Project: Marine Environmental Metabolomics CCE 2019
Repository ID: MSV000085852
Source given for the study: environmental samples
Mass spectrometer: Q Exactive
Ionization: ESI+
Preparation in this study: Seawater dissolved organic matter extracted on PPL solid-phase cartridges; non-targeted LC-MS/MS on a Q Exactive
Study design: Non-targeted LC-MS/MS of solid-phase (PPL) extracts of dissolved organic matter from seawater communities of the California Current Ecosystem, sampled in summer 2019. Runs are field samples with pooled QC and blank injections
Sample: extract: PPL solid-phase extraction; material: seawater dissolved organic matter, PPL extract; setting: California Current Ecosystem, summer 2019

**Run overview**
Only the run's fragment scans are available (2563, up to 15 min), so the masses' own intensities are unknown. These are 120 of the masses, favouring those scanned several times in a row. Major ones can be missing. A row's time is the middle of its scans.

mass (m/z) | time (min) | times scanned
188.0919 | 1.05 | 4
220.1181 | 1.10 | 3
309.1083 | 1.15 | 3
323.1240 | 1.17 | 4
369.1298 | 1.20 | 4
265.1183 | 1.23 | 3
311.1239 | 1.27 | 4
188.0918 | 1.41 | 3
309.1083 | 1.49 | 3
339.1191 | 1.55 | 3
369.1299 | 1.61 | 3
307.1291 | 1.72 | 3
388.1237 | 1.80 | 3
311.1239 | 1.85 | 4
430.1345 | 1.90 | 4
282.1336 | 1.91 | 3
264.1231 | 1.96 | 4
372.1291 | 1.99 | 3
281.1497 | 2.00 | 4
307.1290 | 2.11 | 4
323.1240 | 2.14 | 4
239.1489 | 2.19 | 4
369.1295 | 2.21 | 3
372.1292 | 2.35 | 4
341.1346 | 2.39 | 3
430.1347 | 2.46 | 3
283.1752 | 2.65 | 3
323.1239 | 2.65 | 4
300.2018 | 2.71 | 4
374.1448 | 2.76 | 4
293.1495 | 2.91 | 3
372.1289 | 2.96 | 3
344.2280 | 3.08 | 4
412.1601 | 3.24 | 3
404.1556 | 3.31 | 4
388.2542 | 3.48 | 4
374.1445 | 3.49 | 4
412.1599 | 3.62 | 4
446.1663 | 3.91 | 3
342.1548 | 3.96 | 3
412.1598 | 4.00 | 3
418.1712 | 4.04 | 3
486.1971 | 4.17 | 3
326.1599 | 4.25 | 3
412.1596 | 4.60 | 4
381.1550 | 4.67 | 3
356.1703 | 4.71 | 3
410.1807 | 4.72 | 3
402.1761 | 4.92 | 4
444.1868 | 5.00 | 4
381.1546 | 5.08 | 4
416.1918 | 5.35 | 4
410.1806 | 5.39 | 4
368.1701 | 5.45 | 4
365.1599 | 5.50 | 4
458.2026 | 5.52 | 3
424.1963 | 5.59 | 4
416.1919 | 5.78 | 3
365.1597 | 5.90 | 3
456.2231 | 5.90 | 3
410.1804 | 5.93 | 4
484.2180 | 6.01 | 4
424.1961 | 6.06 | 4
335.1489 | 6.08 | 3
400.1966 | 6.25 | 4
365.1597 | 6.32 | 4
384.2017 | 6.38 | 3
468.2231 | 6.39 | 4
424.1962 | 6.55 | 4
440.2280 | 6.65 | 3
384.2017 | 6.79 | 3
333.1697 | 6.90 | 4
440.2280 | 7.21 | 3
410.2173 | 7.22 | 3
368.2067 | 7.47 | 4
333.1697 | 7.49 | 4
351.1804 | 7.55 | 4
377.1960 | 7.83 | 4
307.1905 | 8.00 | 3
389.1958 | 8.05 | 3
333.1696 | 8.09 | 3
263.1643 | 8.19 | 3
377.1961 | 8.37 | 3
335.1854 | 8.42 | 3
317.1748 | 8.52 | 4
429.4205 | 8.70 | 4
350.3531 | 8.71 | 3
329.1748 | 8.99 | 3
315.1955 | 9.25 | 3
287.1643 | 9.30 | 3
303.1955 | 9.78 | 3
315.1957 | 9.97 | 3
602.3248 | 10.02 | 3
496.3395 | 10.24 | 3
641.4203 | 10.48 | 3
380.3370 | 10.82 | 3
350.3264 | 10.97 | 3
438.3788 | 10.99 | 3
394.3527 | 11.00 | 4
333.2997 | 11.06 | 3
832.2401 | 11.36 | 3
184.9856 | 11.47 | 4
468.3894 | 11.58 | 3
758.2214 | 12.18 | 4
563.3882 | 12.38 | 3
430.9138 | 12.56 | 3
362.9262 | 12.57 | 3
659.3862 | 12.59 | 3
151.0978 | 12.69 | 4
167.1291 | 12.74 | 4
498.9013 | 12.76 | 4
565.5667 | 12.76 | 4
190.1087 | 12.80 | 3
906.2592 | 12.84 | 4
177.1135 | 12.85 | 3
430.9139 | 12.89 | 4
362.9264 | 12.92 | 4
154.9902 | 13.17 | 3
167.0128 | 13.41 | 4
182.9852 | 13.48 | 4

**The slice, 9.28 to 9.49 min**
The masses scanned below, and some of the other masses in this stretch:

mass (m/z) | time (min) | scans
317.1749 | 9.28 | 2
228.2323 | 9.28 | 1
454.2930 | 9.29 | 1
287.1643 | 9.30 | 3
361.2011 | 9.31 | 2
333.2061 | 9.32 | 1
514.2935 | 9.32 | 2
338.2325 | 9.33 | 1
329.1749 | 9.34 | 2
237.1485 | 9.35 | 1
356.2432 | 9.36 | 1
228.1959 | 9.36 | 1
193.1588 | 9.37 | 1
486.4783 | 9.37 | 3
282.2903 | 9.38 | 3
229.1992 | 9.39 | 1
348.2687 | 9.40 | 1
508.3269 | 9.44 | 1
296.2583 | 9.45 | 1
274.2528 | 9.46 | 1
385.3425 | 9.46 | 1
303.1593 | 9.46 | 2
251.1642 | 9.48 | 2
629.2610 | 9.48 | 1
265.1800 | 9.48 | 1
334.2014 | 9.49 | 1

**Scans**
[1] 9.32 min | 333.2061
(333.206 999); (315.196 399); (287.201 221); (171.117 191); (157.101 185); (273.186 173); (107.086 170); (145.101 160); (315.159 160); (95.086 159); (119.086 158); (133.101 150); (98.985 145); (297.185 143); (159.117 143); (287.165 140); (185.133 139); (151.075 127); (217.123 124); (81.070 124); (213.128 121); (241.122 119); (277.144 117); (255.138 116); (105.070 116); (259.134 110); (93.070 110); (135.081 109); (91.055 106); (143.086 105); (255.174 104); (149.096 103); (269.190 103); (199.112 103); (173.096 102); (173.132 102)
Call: Peaks explained: 315.196 C20H27O3+, 287.201 C19H27O2+, 273.186 C18H25O2+, 171.117 C13H15+, 157.101 C12H13+, 107.086 C8H11+. Ion formula C20H29O4+; adduct and structure open.

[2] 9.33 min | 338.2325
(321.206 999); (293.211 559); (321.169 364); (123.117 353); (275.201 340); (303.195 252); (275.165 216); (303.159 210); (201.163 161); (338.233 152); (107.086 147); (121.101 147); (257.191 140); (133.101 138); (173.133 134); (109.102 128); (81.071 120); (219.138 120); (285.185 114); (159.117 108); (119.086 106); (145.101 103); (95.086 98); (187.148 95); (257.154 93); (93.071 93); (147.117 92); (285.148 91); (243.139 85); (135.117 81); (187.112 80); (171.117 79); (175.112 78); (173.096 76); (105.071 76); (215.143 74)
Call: Peaks explained: 321.206 C19H29O4+, 275.201 C18H27O2+, 123.117 C9H15+. Ion C19H32NO4+, likely [M+NH4]+ of C19H28O4; structure open.

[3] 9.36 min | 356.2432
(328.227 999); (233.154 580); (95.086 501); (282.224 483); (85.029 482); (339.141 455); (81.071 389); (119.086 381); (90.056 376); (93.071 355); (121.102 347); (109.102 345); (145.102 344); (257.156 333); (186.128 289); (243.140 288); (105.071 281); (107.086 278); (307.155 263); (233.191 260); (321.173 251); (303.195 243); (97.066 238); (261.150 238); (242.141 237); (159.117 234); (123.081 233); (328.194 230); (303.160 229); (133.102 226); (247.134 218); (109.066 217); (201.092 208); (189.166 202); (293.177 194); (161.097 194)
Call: Ion formula C19H34NO5+; adduct and structure open. A better scan would help confirm this.

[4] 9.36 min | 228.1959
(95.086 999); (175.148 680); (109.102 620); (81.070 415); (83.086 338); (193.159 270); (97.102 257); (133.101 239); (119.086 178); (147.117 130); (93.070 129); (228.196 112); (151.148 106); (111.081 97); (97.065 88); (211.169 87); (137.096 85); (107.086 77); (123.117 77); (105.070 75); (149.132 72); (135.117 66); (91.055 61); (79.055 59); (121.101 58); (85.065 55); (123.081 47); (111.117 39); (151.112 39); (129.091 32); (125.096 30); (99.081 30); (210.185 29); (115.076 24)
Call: Peaks explained: 175.148 C13H19+, 109.102 C8H13+, 95.086 C7H11+. Ion formula C13H26NO2+; adduct and structure open. Likely class: Fatty Acyls.

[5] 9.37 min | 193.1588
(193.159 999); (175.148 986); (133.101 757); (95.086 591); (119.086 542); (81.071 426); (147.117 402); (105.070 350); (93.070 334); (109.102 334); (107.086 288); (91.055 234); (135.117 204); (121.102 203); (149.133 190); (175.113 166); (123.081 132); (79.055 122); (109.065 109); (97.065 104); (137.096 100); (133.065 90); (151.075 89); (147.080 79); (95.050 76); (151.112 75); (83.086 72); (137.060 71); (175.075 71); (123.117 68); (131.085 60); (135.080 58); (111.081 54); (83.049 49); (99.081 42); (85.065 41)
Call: Fragment formulas: 175.148 C13H19+, 133.101 C10H13+, 119.086 C9H11+, 95.086 C7H11+. Ion formula C13H21O+; adduct and structure open. May be an in-source fragment.

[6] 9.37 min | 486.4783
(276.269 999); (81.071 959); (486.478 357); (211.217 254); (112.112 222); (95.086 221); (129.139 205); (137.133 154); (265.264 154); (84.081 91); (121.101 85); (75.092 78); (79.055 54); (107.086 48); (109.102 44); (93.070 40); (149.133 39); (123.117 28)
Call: Assigned ions: 276.269 C19H34N+, 211.217 C13H27N2+, 129.139 C7H17N2+, 112.112 C7H14N+, 95.086 C7H11+, 81.071 C6H9+. Ion C32H60N3+, likely [M+H]+ of C32H59N3; structure open.
Chance of each structure for C32H59N3 [M+H]+: CC(C)=CCCC(C)=CCCC(C)=CCNCCCCNCCCNCC=C(C)CCC=C(C)C (in silico): 0.07; CC(C)=CCCC(C)=CCCC(C)=CCNCCCCN(CC=C(C)CCC=C(C)C)CCCN (in silico): 0.03; none of these: 0.90

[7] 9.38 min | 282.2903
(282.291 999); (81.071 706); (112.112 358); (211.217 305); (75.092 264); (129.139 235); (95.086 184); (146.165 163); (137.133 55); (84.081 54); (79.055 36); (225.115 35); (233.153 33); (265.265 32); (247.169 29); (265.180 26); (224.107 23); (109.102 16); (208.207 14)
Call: Assigned ions: 211.217 C13H27N2+, 129.139 C7H17N2+, 112.112 C7H14N+, 95.086 C7H11+, 81.071 C6H9+, 75.092 C3H11N2+. Ion C17H36N3+, likely [M+H]+ of C17H35N3; structure open.
Chance of each structure for C17H35N3 [M+H]+: CC(C)=CCCC(C)=CCNCCCNCCCCN (in silico): 0.08; CC(C)=CCCC(C)=CCNCCCCNCCCN (in silico): 0.06; none of these: 0.86

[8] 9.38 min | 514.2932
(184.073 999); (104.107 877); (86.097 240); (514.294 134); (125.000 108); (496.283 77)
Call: Assigned ions: 496.283 C26H43NO6P+, 184.073 C5H15NO4P+, 125.000 C2H6O4P+, 104.107 C5H14NO+, 86.097 C5H12N+. Lipid: LPC 18:5 (C26H44NO7P, [M+H]+).

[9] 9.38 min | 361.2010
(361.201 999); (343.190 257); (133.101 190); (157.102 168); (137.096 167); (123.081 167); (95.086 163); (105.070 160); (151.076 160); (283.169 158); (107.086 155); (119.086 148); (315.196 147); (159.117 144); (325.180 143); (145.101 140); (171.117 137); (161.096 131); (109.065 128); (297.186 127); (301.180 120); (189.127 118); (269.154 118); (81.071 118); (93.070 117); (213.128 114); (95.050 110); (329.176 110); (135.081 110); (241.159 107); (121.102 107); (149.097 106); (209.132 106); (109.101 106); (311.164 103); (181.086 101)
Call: Peaks explained: 157.102 C12H13+, 137.096 C9H13O+, 133.101 C10H13+. Ion formula C21H29O5+; adduct and structure open.

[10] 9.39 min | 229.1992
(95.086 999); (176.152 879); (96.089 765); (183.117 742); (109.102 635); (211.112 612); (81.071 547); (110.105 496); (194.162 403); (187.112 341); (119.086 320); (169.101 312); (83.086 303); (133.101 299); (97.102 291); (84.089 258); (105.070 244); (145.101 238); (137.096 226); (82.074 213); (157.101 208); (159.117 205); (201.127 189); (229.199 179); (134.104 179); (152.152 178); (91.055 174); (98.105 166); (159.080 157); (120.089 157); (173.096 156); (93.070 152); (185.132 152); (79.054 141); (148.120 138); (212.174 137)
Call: Ion formula C13H26NO2+; adduct and structure open. The selected precursor is its M+1 isotope peak.

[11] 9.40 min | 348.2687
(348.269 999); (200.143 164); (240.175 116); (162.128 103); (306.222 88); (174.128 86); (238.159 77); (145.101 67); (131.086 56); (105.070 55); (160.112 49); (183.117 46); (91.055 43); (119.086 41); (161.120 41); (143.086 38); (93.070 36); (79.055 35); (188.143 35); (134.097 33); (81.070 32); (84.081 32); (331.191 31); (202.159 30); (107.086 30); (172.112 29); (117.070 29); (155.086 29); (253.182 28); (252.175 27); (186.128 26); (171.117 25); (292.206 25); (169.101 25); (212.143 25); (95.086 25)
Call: Peaks explained: 240.175 C17H22N+, 200.143 C14H18N+, 174.128 C12H16N+, 162.128 C11H16N+. Best ion formula, uncertain: C25H34N+.

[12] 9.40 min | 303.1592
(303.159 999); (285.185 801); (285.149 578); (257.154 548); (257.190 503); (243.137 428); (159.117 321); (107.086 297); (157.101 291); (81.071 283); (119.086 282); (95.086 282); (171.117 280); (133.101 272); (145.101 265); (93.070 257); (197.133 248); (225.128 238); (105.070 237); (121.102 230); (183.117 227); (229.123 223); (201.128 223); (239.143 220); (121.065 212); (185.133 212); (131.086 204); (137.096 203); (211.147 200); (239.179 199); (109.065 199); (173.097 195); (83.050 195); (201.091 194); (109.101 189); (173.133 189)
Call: Fragments: 285.149 C18H21O3+, 257.154 C17H21O2+. Ion formula C18H23O4+; adduct and structure open.

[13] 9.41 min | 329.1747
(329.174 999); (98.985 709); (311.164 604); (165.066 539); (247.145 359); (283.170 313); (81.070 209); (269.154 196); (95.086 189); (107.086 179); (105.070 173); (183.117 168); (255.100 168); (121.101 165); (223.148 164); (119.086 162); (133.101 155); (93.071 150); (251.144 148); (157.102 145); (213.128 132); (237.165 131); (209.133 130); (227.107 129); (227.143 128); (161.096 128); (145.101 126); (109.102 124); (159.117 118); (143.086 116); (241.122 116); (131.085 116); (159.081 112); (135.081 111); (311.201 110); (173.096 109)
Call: Peaks explained: 311.164 C20H23O3+, 283.170 C19H23O2+, 81.070 C6H9+. Ion formula C20H25O4+; adduct and structure open.

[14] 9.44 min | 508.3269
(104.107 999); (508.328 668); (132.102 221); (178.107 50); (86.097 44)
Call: Fragment formulas: 178.107 C7H16NO4+, 132.102 C6H14NO2+, 104.107 C5H14NO+, 86.097 C5H12N+. Ion formula C28H46NO7+; adduct and structure open.

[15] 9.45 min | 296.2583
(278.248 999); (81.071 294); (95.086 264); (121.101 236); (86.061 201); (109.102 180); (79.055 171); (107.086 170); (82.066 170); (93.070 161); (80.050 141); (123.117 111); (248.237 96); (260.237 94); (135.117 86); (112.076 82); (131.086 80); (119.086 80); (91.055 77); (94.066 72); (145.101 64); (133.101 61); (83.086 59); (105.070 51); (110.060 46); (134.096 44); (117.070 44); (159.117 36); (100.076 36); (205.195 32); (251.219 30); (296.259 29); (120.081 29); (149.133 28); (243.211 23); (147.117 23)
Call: Fragments: 278.248 C18H32NO+, 121.101 C9H13+, 109.102 C8H13+, 95.086 C7H11+, 86.061 C4H8NO+, 81.071 C6H9+. Tentatively the lipid SPB 18:3;O2 (C18H33NO2, [M+H]+).

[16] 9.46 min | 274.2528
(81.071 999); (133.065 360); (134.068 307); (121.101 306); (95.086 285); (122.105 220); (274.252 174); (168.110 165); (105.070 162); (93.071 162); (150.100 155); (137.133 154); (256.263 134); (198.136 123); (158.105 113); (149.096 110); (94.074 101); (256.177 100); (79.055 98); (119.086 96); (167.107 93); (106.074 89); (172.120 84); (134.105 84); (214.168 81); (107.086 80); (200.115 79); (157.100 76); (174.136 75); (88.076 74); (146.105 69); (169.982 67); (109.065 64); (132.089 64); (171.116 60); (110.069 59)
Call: Fragment formulas: 121.101 C9H13+, 81.071 C6H9+. Best ion formula, uncertain: C19H32N+.

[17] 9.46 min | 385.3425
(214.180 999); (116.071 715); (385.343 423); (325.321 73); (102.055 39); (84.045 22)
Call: Fragment formulas: 214.180 C12H24NO2+, 116.071 C5H10NO2+. Ion C22H45N2O3+, likely [M+H]+ of C22H44N2O3; structure open.

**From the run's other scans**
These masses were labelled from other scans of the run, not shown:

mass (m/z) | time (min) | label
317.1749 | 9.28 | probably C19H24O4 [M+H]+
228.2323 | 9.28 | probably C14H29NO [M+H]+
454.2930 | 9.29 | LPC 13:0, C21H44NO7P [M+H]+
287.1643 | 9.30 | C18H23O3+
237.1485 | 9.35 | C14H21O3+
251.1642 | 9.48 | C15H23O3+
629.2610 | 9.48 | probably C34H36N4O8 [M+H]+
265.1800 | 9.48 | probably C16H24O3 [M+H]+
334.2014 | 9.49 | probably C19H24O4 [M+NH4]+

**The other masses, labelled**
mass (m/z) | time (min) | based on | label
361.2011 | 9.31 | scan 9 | C21H29O5+
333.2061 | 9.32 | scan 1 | C20H29O4+
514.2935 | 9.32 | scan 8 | LPC 18:5, C26H44NO7P [M+H]+
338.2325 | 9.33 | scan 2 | probably C19H28O4 [M+NH4]+
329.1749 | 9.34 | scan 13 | C20H25O4+
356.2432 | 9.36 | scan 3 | probably C19H34NO5+
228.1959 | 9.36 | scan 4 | C13H26NO2+
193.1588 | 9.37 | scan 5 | C13H21O+
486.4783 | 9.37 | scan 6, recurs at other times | probably C32H59N3 [M+H]+ (perhaps background, or a peak's tail)
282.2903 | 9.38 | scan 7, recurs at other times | probably C17H35N3 [M+H]+ (perhaps background, or a peak's tail)
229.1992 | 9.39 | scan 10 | perhaps an isotope peak of C13H26NO2+
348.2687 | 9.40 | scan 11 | tentatively C25H34N+
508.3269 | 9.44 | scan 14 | C28H46NO7+
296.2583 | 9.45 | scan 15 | tentatively SPB 18:3;O2, C18H33NO2 [M+H]+
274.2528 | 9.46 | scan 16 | tentatively C19H32N+
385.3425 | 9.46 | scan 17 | probably C22H44N2O3 [M+H]+
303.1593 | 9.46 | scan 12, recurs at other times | C18H23O4+ (perhaps background, or a peak's tail)